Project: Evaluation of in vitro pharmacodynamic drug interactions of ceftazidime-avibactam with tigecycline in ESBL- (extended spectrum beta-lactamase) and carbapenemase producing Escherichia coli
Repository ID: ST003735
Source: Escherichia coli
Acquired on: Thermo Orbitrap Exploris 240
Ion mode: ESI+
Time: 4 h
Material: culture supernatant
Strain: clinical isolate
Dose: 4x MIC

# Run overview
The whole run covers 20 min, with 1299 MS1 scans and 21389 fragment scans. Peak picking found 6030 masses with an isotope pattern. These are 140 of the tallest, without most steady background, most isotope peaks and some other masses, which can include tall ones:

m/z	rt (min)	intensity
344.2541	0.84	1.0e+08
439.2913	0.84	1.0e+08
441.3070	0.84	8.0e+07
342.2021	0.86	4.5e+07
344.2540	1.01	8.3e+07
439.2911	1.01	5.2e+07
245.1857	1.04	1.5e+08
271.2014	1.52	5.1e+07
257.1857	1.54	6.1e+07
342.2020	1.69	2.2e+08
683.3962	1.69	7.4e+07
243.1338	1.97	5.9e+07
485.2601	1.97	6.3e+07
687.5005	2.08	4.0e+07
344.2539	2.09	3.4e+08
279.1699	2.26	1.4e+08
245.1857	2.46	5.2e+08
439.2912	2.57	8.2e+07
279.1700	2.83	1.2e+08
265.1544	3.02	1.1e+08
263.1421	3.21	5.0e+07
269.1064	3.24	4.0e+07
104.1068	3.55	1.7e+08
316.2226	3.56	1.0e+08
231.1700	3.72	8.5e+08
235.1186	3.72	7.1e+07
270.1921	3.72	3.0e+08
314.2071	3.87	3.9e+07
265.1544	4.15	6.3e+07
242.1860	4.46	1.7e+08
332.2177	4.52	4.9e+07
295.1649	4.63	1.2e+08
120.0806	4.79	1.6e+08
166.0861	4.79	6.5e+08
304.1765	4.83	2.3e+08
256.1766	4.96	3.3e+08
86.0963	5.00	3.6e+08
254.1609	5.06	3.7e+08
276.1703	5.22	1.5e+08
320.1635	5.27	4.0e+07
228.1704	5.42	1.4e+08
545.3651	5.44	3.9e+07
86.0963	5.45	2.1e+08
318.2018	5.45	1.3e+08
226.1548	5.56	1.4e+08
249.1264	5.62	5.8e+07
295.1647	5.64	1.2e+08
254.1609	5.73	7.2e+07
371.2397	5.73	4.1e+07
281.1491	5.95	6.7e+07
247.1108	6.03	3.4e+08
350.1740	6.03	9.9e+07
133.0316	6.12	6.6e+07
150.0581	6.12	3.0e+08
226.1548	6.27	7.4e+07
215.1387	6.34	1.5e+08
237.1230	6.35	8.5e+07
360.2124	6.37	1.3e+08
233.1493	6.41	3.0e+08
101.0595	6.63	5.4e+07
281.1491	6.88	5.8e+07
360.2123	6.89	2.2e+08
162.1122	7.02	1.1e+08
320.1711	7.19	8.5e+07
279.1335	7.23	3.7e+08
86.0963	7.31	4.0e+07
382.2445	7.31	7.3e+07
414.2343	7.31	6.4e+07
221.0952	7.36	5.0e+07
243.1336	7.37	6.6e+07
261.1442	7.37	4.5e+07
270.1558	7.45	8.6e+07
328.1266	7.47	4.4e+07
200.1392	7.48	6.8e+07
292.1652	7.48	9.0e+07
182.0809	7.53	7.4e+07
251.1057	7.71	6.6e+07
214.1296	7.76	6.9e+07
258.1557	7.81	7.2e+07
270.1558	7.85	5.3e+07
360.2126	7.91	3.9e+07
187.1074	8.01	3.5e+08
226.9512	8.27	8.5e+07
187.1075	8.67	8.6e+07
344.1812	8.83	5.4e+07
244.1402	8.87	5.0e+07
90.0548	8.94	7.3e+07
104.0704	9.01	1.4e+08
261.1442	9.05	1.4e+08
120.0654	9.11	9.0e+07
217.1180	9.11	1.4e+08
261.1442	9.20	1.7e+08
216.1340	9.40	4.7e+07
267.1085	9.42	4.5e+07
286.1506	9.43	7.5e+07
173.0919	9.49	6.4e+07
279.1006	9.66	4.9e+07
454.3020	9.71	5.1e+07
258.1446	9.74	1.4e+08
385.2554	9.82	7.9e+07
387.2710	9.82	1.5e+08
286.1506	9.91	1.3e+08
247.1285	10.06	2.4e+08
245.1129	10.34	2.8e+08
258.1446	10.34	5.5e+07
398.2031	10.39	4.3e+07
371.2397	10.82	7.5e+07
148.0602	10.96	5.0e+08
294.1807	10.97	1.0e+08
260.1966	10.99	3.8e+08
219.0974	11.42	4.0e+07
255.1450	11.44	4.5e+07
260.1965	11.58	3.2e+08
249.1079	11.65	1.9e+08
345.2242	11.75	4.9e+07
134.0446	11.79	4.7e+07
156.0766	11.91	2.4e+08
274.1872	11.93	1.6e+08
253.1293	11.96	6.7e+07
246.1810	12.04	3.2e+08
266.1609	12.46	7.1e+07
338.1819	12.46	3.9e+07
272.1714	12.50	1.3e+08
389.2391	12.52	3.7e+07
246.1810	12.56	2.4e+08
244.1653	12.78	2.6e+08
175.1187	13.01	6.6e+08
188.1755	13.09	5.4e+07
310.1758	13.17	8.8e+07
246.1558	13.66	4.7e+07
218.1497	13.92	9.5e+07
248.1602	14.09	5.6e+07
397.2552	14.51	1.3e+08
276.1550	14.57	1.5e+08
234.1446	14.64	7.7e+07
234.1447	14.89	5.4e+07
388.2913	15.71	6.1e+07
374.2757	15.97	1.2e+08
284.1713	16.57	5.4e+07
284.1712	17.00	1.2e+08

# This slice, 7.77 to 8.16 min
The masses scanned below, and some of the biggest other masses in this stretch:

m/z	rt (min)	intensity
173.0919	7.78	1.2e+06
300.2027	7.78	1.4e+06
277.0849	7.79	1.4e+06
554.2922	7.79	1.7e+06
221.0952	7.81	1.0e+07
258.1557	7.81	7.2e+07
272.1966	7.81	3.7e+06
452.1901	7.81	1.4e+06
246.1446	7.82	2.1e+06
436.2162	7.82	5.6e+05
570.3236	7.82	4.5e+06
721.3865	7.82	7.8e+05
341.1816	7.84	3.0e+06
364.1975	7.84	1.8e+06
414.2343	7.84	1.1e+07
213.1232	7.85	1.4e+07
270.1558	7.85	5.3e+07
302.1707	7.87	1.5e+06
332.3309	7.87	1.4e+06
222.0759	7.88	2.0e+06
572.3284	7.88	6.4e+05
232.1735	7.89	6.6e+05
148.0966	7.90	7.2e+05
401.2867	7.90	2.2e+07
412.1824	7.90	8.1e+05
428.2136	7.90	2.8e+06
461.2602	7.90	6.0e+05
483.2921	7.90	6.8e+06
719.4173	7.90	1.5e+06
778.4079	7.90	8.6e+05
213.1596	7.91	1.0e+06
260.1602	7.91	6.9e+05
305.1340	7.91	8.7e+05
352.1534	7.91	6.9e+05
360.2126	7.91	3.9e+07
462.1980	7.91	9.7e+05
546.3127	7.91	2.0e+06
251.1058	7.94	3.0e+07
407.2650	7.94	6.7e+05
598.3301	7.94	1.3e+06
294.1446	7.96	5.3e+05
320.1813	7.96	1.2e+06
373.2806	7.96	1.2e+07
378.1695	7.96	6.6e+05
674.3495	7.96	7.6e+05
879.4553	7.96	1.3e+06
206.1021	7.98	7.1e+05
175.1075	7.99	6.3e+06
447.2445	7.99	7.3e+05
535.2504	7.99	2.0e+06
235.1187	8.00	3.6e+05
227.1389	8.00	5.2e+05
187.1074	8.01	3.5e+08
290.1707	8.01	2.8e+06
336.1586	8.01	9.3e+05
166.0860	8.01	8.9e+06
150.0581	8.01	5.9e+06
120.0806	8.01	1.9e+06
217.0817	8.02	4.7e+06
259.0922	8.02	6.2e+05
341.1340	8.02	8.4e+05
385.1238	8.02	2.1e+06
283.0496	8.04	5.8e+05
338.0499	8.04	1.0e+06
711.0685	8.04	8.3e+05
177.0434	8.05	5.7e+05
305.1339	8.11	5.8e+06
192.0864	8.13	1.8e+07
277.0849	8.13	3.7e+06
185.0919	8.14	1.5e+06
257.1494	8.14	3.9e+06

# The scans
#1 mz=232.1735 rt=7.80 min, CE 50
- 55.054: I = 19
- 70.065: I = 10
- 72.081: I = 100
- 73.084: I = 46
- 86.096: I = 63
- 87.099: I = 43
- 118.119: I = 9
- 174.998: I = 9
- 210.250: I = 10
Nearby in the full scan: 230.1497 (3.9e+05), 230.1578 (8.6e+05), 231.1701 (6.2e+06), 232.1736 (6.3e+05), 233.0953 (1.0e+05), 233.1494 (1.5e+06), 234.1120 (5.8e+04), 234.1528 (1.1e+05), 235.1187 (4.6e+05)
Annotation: Tentatively ValylIsoleucine, CCC(C)C(NC(=O)C(N)C(C)C)C(=O)O or a related isomer (C11H22N2O3, [M+H]+). The selected precursor is its M+1 isotope peak. (p = 0.51)

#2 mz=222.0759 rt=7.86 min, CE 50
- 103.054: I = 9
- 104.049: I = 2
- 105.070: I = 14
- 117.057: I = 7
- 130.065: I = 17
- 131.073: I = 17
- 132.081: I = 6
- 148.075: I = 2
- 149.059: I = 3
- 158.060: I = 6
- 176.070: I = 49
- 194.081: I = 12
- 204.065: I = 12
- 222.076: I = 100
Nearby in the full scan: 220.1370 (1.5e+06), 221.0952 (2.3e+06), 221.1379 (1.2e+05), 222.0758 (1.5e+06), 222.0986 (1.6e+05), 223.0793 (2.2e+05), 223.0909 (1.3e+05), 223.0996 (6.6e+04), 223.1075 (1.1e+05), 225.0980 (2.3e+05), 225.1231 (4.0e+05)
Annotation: Ion C11H12NO4+, likely [M+H]+ of C11H11NO4; structure open. (p = 0.99).
Peak assignments:
103.054: C8H7+ loss of C3H5NO4
104.049: C7H6N+ loss of C4H6O4
105.070: C8H9+ loss of C3H3NO4
117.057: C8H7N+•
130.065: C9H8N+ loss of C2H4O4
131.073: C9H9N+•
132.081: C9H10N+ loss of C2H2O4
148.075: C9H10NO+ loss of C2H2O3
149.059: C9H9O2+ loss of C2H3NO2
158.060: C10H8NO+ loss of CH2O2 + H2O
176.070: C10H10NO2+ loss of CH2O2
194.081: C10H12NO3+ loss of CO
204.065: C11H10NO3+ loss of H2O
222.076: C11H12NO4+ (precursor)

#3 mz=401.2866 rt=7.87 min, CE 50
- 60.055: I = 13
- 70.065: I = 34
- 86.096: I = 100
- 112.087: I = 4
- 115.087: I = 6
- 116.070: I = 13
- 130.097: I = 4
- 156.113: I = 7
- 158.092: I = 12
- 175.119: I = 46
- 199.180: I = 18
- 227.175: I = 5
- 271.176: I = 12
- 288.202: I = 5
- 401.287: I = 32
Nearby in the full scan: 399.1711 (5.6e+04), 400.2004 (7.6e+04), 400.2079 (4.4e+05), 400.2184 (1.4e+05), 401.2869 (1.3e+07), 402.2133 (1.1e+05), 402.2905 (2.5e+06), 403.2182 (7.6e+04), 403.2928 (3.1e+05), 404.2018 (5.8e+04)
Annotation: [M+H]+ of C18H36N6O4: isoleucylleucylarginine, CCC(C)C(N)C(=O)NC(CC(C)C)C(=O)NC(CCCN=C(N)N)C(=O)O, or an isomer much like it. (p = 0.98).
Peak assignments:
70.065: C4H8N+
86.096: C5H12N+
112.087: C5H10N3+
115.087: C5H11N2O+
116.070: C5H10NO2+
130.097: C5H12N3O+
156.113: C7H14N3O+
158.092: C6H12N3O2+
175.119: C6H15N4O2+
199.180: C11H23N2O+
227.175: C12H23N2O2+ loss of C6H14N4O2
271.176: C12H23N4O3+ loss of C6H14N2O
288.202: C12H26N5O3+ loss of C6H11NO
401.287: C18H37N6O4+ (precursor)

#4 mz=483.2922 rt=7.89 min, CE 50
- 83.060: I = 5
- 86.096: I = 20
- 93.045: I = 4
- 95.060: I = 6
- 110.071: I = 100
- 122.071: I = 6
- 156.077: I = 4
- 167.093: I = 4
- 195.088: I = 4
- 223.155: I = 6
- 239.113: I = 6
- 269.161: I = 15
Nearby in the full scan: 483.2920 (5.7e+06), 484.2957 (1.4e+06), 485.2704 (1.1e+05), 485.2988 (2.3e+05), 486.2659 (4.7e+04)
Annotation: Ion C22H39N6O6+, likely [M+H]+ of C22H38N6O6; structure open. (p = 1.00). Class: Polypeptides.
Peak assignments:
83.060: C4H7N2+
86.096: C5H12N+
93.045: C5H5N2+
95.060: C5H7N2+
110.071: C5H8N3+
122.071: C6H8N3+
156.077: C6H10N3O2+
167.093: C7H11N4O+
195.088: C8H11N4O2+
223.155: C11H19N4O+
239.113: C10H15N4O3+
269.161: C12H21N4O3+

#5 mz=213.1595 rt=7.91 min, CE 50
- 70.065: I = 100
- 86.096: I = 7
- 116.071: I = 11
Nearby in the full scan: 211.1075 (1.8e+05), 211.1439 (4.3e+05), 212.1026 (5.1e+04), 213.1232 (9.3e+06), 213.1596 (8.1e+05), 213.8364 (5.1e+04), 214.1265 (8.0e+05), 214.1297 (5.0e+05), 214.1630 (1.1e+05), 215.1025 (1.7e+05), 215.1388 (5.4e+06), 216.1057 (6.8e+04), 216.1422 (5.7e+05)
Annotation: Ion formula C11H21N2O2+; adduct and structure open. (p = 0.99).
Peak assignments:
70.065: C4H8N+ loss of C7H13NO2
86.096: C5H12N+ loss of C6H9NO2
116.071: C5H10NO2+ loss of C6H11N

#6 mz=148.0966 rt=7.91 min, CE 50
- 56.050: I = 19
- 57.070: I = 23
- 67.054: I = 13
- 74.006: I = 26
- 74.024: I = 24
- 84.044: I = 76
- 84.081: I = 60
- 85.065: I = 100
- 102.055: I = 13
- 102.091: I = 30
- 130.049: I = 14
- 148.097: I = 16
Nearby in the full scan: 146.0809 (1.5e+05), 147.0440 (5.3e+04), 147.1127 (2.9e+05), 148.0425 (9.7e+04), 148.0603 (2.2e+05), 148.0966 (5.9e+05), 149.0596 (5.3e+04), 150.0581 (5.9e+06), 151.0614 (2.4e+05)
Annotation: Ion formula C6H14NO3+; adduct and structure open. (p = 1.00).
Peak assignments:
56.050: C3H6N+ loss of C3H8O3
57.070: C4H9+ loss of C2H5NO3
67.054: C5H7+
74.024: C2H4NO2+ loss of C4H10O
84.044: C4H6NO+
84.081: C5H10N+ loss of CH2O2 + H2O
85.065: C5H9O+ loss of CH5NO2
102.055: C4H8NO2+ loss of C2H6O
102.091: C5H12NO+ loss of CH2O2
148.097: C6H14NO3+ (precursor)

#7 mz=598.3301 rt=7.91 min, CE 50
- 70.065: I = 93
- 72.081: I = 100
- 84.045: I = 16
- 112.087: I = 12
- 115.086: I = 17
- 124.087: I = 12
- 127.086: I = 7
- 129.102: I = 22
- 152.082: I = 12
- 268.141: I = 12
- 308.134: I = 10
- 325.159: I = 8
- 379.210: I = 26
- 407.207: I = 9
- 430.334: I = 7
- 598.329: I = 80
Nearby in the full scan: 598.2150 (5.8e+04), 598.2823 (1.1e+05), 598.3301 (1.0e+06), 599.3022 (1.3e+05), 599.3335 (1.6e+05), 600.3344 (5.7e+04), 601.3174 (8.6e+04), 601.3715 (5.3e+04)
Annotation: Ion C25H44N9O8+, likely [M+H]+ of C25H43N9O8; structure open. (p = 0.97).
Structure candidates for C25H43N9O8 [M+H]+, most likely first:
CC(C)C(NC(=O)CNC(=O)C(CCCNC(=N)N)NC(=O)C1CCC(=O)N1)C(=O)NC(C(=O)NCC(=O)O)C(C)C (in silico): 0.22
other: 0.78
Peak assignments:
70.065: C4H8N+
72.081: C4H10N+
84.045: C4H6NO+
112.087: C5H10N3+
115.086: C5H11N2O+
124.087: C6H10N3+
127.086: C6H11N2O+
129.102: C6H13N2O+
152.082: C7H10N3O+
268.141: C11H18N5O3+
598.329: C25H44N9O8+ (precursor)

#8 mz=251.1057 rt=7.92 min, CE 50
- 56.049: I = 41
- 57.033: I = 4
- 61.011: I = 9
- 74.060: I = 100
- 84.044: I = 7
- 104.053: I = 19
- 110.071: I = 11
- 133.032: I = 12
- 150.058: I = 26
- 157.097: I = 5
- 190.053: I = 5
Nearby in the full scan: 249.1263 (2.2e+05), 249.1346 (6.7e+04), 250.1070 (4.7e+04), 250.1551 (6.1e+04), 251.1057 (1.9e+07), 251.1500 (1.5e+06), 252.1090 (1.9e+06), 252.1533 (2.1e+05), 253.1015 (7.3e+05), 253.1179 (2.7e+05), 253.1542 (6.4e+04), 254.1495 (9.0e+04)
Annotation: Tentative: Thr-Met (C9H18N2O4S, [M+H]+), CSCCC(NC(=O)C(N)C(C)O)C(=O)O, or a close isomer.
Peak assignments:
56.049: C3H6N+ loss of C6H13NO4S
57.033: C3H5O+ loss of C6H14N2O3S
61.011: C2H5S+ loss of C7H14N2O4
74.060: C3H8NO+ loss of C6H11NO3S
84.044: C4H6NO+ loss of C5H13NO3S
104.053: C4H10NS+ loss of C5H9NO4
133.032: C5H9O2S+ loss of C4H10N2O2
150.058: C5H12NO2S+ loss of C4H7NO2
157.097: C7H13N2O2+ loss of C2H6O2S
190.053: C7H12NO3S+ loss of C2H7NO

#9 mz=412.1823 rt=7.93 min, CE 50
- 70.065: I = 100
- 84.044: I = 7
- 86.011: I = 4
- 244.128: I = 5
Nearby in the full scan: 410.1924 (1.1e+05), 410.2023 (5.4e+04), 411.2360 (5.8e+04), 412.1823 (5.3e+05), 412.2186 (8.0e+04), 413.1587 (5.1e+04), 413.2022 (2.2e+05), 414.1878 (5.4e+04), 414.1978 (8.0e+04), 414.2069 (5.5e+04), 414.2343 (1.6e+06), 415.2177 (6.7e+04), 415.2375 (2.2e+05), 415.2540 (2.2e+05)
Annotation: Ion C17H26N5O7+, likely [M+H]+ of C17H25N5O7; structure open. (p = 0.96). Class: Polypeptides.
Structure candidates for C17H25N5O7 [M+H]+, most likely first:
CC(NC(=O)C1CCCN1C(=O)CNC(=O)C1CCC(=O)N1)C(=O)NCC(=O)O (in silico): 0.22
other: 0.78
Peak assignments:
70.065: C4H8N+
84.044: C4H6NO+
244.128: C10H18N3O4+ loss of C7H8N2O3

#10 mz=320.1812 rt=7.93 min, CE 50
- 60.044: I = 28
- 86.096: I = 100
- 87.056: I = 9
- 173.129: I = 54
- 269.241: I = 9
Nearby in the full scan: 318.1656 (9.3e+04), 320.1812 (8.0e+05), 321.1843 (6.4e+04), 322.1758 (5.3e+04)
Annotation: Ion C13H26N3O6+, likely [M+H]+ of C13H25N3O6; structure open. (p = 1.00).
Structure candidates for C13H25N3O6 [M+H]+, most likely first:
Ser-Leu-Thr, CC(C)CC(NC(=O)C(N)CO)C(=O)NC(C(=O)O)C(C)O: 0.13
Ser-Ile-Thr, CCC(C)C(NC(=O)C(N)CO)C(=O)NC(C(=O)O)C(C)O: 0.09
other: 0.78
Peak assignments:
60.044: C2H6NO+
86.096: C5H12N+
87.056: C3H7N2O+
173.129: C8H17N2O2+ loss of C5H9NO4

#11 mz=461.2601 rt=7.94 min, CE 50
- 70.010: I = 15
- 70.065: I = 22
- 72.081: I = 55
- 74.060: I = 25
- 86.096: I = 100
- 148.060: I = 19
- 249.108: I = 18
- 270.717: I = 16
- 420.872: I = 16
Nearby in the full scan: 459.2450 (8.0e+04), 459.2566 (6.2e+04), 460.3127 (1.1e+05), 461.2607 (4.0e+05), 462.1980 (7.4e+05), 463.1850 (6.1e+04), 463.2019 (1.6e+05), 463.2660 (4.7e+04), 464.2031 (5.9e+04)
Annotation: Ion C20H37N4O8+, likely [M+H]+ of C20H36N4O8; structure open. (p = 0.96).
Peak assignments:
70.065: C4H8N+
72.081: C4H10N+
74.060: C3H8NO+
86.096: C5H12N+
148.060: C5H10NO4+
249.108: C9H17N2O6+

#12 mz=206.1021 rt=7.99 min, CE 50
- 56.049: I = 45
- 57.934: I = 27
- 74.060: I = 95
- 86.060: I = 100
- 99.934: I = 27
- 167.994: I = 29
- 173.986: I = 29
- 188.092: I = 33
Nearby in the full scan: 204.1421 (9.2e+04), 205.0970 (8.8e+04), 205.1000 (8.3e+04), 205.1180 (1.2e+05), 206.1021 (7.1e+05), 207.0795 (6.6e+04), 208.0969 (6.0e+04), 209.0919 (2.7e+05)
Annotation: Ion formula C8H16NO5+; adduct and structure open. (p = 1.00).
Peak assignments:
56.049: C3H6N+ loss of C5H10O5
74.060: C3H8NO+ loss of C5H8O4
86.060: C4H8NO+ loss of C4H8O4
188.092: C8H14NO4+ loss of H2O

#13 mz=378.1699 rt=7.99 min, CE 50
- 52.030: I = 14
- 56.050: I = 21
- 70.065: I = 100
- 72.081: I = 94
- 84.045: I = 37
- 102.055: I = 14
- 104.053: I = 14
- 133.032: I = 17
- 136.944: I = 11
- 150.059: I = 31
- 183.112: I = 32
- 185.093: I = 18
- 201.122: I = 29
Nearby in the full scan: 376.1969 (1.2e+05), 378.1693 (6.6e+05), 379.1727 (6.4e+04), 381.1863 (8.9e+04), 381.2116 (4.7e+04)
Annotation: Ion C15H28N3O6S+, likely [M+H]+ of C15H27N3O6S; structure open. (p = 0.99).
Structure candidates for C15H27N3O6S [M+H]+, most likely first:
Glu-Val-Met, CSCCC(NC(=O)C(NC(=O)C(N)CCC(=O)O)C(C)C)C(=O)O: 0.54
other: 0.46
Peak assignments:
56.050: C3H6N+
70.065: C4H8N+
72.081: C4H10N+
84.045: C4H6NO+
102.055: C4H8NO2+
104.053: C4H10NS+
133.032: C5H9O2S+
150.059: C5H12NO2S+
183.112: C9H15N2O2+ loss of C6H13NO4S
185.093: C8H13N2O3+ loss of C7H15NO3S
201.122: C9H17N2O3+ loss of C6H11NO3S

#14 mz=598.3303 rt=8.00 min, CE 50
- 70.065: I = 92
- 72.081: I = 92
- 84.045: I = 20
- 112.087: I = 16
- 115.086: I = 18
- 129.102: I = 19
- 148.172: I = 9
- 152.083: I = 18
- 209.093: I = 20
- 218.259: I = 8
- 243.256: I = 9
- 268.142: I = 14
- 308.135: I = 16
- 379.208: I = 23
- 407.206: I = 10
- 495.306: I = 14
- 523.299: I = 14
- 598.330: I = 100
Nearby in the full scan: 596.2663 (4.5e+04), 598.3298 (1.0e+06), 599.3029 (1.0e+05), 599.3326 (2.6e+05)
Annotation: Ion C25H44N9O8+, likely [M+H]+ of C25H43N9O8; structure open. (p = 0.96).
Structure candidates for C25H43N9O8 [M+H]+, most likely first:
CC(C)C(NC(=O)CNC(=O)C(CCCNC(=N)N)NC(=O)C1CCC(=O)N1)C(=O)NC(C(=O)NCC(=O)O)C(C)C (in silico): 0.22
other: 0.78
Peak assignments:
70.065: C4H8N+
72.081: C4H10N+
84.045: C4H6NO+
112.087: C5H10N3+
115.086: C5H11N2O+
129.102: C6H13N2O+
152.083: C9H12O2+•
268.142: C13H20N2O4+•
379.208: C17H27N6O4+
523.299: C23H39N8O6+ loss of C2H5NO2
598.330: C25H44N9O8+ (precursor)

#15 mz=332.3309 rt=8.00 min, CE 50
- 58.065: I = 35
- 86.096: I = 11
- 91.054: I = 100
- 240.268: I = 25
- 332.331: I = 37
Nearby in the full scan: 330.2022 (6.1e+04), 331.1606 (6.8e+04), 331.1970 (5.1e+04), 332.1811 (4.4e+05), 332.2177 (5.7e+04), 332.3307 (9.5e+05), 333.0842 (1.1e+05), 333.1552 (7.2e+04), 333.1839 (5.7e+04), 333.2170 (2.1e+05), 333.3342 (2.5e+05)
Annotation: Ion formula C23H42N+; adduct and structure open. (p = 1.00).
Peak assignments:
58.065: C3H8N+
86.096: C5H12N+
91.054: C7H7+
240.268: C16H34N+ loss of C7H8
332.331: C23H42N+ (precursor)

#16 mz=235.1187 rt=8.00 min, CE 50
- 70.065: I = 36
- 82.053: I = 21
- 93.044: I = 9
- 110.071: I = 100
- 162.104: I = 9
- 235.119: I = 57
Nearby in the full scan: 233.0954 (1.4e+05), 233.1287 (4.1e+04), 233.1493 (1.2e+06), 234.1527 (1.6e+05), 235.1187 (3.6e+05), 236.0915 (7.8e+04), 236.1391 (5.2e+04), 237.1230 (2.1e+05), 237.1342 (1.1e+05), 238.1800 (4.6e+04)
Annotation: Neutral formula C11H14N4O2 ([M+H]+); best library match Cyclo(his-pro), SMILES O=C1NC(Cc2cnc[nH]2)C(=O)N2CCCC12.
Peak assignments:
70.065: C4H8N+ pyrrolinium (proline/pyrrolidine immonium)
93.044: C5H5N2+ loss of C6H10N2O2
110.071: C5H8N3+ histidine immonium
235.119: C11H15N4O2+ (precursor)

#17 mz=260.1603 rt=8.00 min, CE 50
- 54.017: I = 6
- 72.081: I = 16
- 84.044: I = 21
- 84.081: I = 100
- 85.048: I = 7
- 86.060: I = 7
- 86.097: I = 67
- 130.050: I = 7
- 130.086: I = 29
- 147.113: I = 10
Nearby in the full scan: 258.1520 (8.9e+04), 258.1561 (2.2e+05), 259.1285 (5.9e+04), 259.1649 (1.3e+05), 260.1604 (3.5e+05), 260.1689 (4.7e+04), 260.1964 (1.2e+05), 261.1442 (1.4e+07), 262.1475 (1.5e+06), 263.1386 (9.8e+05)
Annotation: Ion C11H22N3O4+, likely [M+H]+ of C11H21N3O4; structure open. (p = 0.82).
Peak assignments:
72.081: C4H10N+ loss of C7H12N2O4
84.044: C4H6NO+ loss of C7H16N2O3
84.081: C5H10N+ loss of C6H12N2O4
86.060: C4H8NO+ loss of C7H14N2O3
86.097: C5H12N+ loss of C6H10N2O4
130.050: C5H8NO3+ loss of C6H14N2O
130.086: C6H12NO2+ loss of C5H10N2O2
147.113: C6H15N2O2+ loss of C5H7NO2

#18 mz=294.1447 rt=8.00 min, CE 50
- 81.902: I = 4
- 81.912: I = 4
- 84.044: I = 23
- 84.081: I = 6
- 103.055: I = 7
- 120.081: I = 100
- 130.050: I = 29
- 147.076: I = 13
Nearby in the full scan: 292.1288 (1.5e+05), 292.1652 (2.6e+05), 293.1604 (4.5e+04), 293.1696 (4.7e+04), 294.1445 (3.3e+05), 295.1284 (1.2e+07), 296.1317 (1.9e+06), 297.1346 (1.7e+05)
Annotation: [M+H]+ of C14H19N3O4: Phe-Gln, NC(=O)CCC(NC(=O)C(N)Cc1ccccc1)C(=O)O, or an isomer much like it. (p = 0.90). Class: Carboxylic acids and derivatives.
Peak assignments:
84.044: C4H6NO+
84.081: C5H10N+
103.055: C8H7+ loss of C6H13N3O4
120.081: C8H10N+ loss of C6H10N2O4
130.050: C5H8NO3+ loss of C9H12N2O
147.076: C5H11N2O3+ loss of C9H9NO

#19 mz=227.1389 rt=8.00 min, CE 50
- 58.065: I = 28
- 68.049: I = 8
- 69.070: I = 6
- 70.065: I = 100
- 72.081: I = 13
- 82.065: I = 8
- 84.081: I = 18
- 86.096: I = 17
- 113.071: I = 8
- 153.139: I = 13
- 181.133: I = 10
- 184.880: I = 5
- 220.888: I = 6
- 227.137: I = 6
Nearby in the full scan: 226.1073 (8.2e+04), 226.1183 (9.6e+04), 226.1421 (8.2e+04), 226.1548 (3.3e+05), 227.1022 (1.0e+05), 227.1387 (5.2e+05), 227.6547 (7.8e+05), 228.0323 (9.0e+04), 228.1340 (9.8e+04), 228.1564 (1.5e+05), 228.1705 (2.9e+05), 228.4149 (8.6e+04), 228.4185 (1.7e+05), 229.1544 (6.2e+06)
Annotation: Ion C11H19N2O3+, likely [M+H]+ of C11H18N2O3; structure open. (p = 0.86).
Peak assignments:
58.065: C3H8N+ loss of C8H11NO3
68.049: C4H6N+ loss of C7H13NO3
69.070: C5H9+ loss of C6H10N2O3
70.065: C4H8N+ loss of C7H11NO3
72.081: C4H10N+ loss of C7H9NO3
82.065: C5H8N+ loss of C6H11NO3
84.081: C5H10N+ loss of C6H9NO3
86.096: C5H12N+ loss of C6H7NO3
113.071: C5H9N2O+ loss of C6H10O2
153.139: C9H17N2+ loss of C2H2O3
181.133: C10H17N2O+ loss of CH2O2
227.137: C11H19N2O3+ (precursor)

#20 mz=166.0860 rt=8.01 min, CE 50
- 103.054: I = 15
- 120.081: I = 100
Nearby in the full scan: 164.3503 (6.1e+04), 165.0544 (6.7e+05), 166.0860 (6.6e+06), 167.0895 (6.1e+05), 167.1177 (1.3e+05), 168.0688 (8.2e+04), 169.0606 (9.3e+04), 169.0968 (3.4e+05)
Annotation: C9H11NO2, seen as [M+H]+. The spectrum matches Phenylalanine, NC(Cc1ccccc1)C(=O)O (MSI level 2).
Peak assignments:
103.054: C8H7+ loss of CH5NO2
120.081: C8H10N+ loss of CH2O2

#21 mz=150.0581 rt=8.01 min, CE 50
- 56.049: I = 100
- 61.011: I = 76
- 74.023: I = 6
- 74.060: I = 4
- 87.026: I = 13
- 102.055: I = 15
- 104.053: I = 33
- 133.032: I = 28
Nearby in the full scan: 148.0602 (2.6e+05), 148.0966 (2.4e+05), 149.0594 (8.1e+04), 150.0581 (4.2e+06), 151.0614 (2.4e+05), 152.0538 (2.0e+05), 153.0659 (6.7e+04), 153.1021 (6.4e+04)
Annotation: Neutral formula C5H11NO2S ([M+H]+); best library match Methionine, SMILES C(=O)(O)C(N)CCSC.
Peak assignments:
56.049: C3H6N+ loss of C2H6O2S
61.011: C2H5S+ loss of C3H7NO2
74.023: C2H4NO2+ loss of C3H8S
74.060: C3H8NO+ loss of C2H4OS
87.026: C4H7S+ loss of CH5NO2
102.055: C4H8NO2+ loss of CH4S
104.053: C4H10NS+ loss of CH2O2
133.032: C5H9O2S+ loss of NH3

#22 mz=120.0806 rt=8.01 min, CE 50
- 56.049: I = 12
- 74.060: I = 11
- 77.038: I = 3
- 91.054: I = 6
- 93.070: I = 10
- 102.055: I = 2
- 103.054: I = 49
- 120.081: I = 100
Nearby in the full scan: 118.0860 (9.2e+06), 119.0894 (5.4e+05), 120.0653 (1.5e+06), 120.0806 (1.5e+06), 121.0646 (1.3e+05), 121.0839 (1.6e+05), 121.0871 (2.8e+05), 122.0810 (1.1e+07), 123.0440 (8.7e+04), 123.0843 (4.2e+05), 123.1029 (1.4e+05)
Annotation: Ion formula C8H10N+; adduct and structure open. Possibly formed in the source. (p = 1.00).
Peak assignments:
56.049: C3H6N+ loss of C5H4
77.038: C6H5+ loss of C2H5N
91.054: C7H7+ loss of CH3N
93.070: C7H9+ loss of HCN
103.054: C8H7+ loss of NH3
120.081: C8H10N+ (precursor)

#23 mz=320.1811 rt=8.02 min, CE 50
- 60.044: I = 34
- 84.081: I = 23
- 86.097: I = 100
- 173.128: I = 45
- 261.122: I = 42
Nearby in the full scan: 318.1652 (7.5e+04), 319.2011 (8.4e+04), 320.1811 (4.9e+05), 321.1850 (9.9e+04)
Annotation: Ion C13H26N3O6+, likely [M+H]+ of C13H25N3O6; structure open. (p = 0.96).
Structure candidates for C13H25N3O6 [M+H]+, most likely first:
Ser-Leu-Thr, CC(C)CC(NC(=O)C(N)CO)C(=O)NC(C(=O)O)C(C)O: 0.12
Ser-Ile-Thr, CCC(C)C(NC(=O)C(N)CO)C(=O)NC(C(=O)O)C(C)O: 0.04
other: 0.84
Peak assignments:
60.044: C2H6NO+
84.081: C5H10N+
86.097: C5H12N+
173.128: C8H17N2O2+ loss of C5H9NO4

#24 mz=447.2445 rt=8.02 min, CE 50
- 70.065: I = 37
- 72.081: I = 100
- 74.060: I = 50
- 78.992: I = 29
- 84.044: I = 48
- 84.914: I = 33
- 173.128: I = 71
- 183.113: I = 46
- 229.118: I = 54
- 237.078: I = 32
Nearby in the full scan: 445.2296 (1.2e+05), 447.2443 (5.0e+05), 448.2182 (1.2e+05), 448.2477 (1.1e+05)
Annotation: Ion C19H35N4O8+, likely [M+H]+ of C19H34N4O8; structure open. (p = 0.97).
Peak assignments:
70.065: C4H8N+
72.081: C4H10N+
74.060: C3H8NO+
84.044: C4H6NO+
173.128: C8H17N2O2+
183.113: C9H15N2O2+
229.118: C10H17N2O4+
237.078: C15H11NO2+•

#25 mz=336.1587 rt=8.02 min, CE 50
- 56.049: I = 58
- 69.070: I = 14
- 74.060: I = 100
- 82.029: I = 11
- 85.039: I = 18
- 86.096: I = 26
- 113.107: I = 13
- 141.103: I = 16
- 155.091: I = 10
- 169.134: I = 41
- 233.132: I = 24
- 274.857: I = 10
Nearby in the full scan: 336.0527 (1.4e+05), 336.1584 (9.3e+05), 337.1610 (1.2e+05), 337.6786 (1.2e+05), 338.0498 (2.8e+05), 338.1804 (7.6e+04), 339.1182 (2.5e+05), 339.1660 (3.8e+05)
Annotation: Ion C13H26N3O5S+, likely [M+H]+ of C13H25N3O5S; structure open. (p = 0.96).
Peak assignments:
56.049: C3H6N+
69.070: C5H9+
74.060: C3H8NO+
82.029: C4H4NO+
85.039: C3H5N2O+
86.096: C5H12N+
113.107: C6H13N2+
141.103: C7H13N2O+ loss of C6H13NO4S
169.134: C9H17N2O+ loss of C4H9NO4S
233.132: C10H21N2O2S+ loss of C3H5NO3

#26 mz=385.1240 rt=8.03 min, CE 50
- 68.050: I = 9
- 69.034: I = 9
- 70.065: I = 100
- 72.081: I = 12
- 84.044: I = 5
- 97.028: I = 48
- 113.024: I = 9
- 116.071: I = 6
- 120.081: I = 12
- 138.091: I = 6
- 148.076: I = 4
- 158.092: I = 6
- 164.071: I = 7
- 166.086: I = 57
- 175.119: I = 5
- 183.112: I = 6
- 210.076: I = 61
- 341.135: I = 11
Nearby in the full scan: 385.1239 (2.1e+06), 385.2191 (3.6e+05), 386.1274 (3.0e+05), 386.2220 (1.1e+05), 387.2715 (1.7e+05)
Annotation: Best formula C16H20N2O9 as [M+H]+; not identified further.
Peak assignments:
68.050: C4H6N+
69.034: C4H5O+
70.065: C4H8N+
72.081: C4H10N+
84.044: C4H6NO+
97.028: C5H5O2+
113.024: C5H5O3+
116.071: C5H10NO2+
120.081: C8H10N+
138.091: C8H12NO+
148.076: C9H10NO+
164.071: C9H10NO2+
166.086: C9H12NO2+
183.112: C9H15N2O2+
210.076: C10H12NO4+ loss of C6H9NO5
341.135: C15H21N2O7+ loss of CO2

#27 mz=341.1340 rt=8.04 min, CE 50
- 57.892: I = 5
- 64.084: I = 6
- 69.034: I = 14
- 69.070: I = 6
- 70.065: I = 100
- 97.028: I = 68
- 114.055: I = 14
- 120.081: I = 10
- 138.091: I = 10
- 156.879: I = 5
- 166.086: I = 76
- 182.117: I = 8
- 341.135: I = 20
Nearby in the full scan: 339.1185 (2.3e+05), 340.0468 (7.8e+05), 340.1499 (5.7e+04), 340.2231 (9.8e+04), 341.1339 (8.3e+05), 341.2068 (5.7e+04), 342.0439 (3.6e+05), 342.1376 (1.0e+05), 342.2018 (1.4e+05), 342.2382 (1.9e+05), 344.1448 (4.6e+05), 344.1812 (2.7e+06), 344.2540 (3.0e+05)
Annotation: Elutes with scan 26, which has this ion among its fragments, so it may be a piece formed before the scan. Without that clue: Ion C15H21N2O7+, likely [M+H]+ of C15H20N2O7; structure open. (p = 0.77).
Peak assignments:
69.034: C4H5O+
69.070: C5H9+
70.065: C4H8N+
97.028: C5H5O2+
114.055: C5H8NO2+
120.081: C8H10N+
138.091: C8H12NO+
166.086: C9H12NO2+ loss of C6H9NO5
182.117: C10H16NO2+ loss of C5H5NO5
341.135: C15H21N2O7+ (precursor)

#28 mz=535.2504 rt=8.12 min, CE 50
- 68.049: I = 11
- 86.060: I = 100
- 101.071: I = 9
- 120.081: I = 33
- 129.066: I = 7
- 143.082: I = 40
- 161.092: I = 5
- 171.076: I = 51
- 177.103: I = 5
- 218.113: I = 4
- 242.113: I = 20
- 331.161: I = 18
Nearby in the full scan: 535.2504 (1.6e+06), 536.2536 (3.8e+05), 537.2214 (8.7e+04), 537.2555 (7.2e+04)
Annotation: Ion C24H35N6O8+, likely [M+H]+ of C24H34N6O8; structure open. (p = 0.96).
Structure candidates for C24H34N6O8 [M+H]+, most likely first:
CC(NC(=O)C(C)NC(=O)CNC(=O)C1CC(O)CN1C(=O)C(Cc1ccccc1)NC(=O)CN)C(=O)O (in silico): 0.19
other: 0.81
Peak assignments:
68.049: C4H6N+
86.060: C4H8NO+
101.071: C4H9N2O+
120.081: C8H10N+
129.066: C5H9N2O2+
143.082: C6H11N2O2+
161.092: C6H13N2O3+
171.076: C7H11N2O3+
218.113: C8H16N3O4+
242.113: C10H16N3O4+
331.161: C13H23N4O6+

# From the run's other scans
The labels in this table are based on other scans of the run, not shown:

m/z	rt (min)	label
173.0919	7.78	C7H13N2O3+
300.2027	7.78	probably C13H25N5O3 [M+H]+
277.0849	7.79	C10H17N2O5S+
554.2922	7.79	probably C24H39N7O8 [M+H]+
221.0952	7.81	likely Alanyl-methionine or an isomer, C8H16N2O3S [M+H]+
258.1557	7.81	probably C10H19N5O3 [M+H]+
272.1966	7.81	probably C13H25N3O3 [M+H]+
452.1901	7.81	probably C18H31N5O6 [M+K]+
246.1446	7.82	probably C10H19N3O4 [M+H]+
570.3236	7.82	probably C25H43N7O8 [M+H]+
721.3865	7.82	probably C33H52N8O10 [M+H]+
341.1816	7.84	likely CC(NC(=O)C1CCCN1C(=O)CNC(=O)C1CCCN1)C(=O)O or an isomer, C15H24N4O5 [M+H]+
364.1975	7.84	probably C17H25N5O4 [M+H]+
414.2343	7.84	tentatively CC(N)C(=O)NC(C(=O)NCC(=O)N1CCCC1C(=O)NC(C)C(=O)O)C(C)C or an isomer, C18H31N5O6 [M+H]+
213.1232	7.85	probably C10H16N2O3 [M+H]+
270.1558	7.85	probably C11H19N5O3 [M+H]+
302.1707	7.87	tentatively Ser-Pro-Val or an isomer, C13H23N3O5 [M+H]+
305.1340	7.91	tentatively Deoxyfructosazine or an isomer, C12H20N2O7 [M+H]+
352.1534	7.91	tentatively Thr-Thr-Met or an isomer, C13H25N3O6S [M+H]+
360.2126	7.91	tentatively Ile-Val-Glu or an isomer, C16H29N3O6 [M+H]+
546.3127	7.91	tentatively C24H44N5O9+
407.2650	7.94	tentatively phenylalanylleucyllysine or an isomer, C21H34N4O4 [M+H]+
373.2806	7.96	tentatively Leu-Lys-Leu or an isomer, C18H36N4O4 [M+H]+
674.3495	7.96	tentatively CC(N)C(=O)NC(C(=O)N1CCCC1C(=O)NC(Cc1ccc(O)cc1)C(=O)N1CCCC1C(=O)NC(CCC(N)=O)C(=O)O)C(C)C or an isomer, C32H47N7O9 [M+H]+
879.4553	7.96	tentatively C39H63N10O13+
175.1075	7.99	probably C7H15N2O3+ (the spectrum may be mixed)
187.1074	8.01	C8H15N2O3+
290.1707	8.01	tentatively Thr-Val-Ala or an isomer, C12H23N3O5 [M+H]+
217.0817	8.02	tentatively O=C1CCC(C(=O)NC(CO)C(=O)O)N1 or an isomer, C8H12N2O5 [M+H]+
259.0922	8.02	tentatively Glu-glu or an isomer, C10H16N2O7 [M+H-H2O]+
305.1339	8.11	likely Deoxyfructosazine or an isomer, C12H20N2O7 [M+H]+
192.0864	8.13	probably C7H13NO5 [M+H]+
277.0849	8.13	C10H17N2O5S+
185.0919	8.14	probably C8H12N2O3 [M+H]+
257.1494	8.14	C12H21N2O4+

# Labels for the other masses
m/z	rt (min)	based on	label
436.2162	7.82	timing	probably [M+Na]+ of the molecule that gives 414.2343 (C18H31N5O6)
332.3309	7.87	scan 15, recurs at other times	C23H42N+ (perhaps background, or a peak's tail)
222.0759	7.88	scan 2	probably C11H11NO4 [M+H]+
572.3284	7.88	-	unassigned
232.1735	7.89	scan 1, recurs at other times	perhaps an isotope peak of C11H23N2O3+ (perhaps background, or a peak's tail)
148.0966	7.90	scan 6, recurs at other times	C6H14NO3+ (perhaps background, or a peak's tail)
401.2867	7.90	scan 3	isoleucylleucylarginine or an isomer, C18H36N6O4 [M+H]+
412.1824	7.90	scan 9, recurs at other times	probably C17H25N5O7 [M+H]+ (perhaps background, or a peak's tail)
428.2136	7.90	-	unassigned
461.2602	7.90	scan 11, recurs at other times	probably C20H36N4O8 [M+H]+ (perhaps background, or a peak's tail)
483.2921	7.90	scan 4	probably C22H38N6O6 [M+H]+
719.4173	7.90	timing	probably [2M+H]+ of the molecule that gives 360.2126 (tentatively Ile-Val-Glu or an isomer)
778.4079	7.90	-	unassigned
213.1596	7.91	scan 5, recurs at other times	C11H21N2O2+ (perhaps background, or a peak's tail)
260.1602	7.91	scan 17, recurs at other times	probably C11H21N3O4 [M+H]+ (perhaps background, or a peak's tail)
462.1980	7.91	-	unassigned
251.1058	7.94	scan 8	tentatively Thr-Met or an isomer, C9H18N2O4S [M+H]+
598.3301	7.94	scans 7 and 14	probably C25H43N9O8 [M+H]+
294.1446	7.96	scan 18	Phe-Gln or an isomer, C14H19N3O4 [M+H]+
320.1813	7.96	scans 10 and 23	probably C13H25N3O6 [M+H]+
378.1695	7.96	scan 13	probably C15H27N3O6S [M+H]+
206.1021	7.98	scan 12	C8H16NO5+
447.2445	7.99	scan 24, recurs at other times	probably C19H34N4O8 [M+H]+ (perhaps background, or a peak's tail)
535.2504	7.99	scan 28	probably C24H34N6O8 [M+H]+
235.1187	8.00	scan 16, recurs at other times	putatively Cyclo(his-pro), C11H14N4O2 [M+H]+ (perhaps background, or a peak's tail)
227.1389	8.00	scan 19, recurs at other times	probably C11H18N2O3 [M+H]+ (perhaps background, or a peak's tail)
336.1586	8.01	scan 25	probably C13H25N3O5S [M+H]+
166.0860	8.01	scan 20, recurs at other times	putatively Phenylalanine, C9H11NO2 [M+H]+ (perhaps background, or a peak's tail)
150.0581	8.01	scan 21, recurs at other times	putatively Methionine, C5H11NO2S [M+H]+ (perhaps background, or a peak's tail)
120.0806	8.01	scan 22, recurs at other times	C8H10N+ (perhaps background, or a peak's tail)
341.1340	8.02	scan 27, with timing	C15H21N2O7+, probably an in-source fragment of the molecule that gives 385.1238 (C16H20N2O9)
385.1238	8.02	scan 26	probably C16H20N2O9 [M+H]+
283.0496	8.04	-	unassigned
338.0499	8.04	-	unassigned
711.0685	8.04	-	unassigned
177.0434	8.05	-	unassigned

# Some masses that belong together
- At 7.84 min, 2 masses probably come from one molecule, tentatively CC(N)C(=O)NC(C(=O)NCC(=O)N1CCCC1C(=O)NC(C)C(=O)O)C(C)C or an isomer (C18H31N5O6): 414.2343 [M+H]+ and 436.2162 [M+Na]+.
- At 7.91 min, 2 masses probably come from one molecule, tentatively Ile-Val-Glu or an isomer (C16H29N3O6): 360.2126 [M+H]+ and 719.4173 [2M+H]+.
- At 8.02 min, 2 masses probably come from one molecule, C16H20N2O9: 385.1238 [M+H]+ and 341.1340 fragment.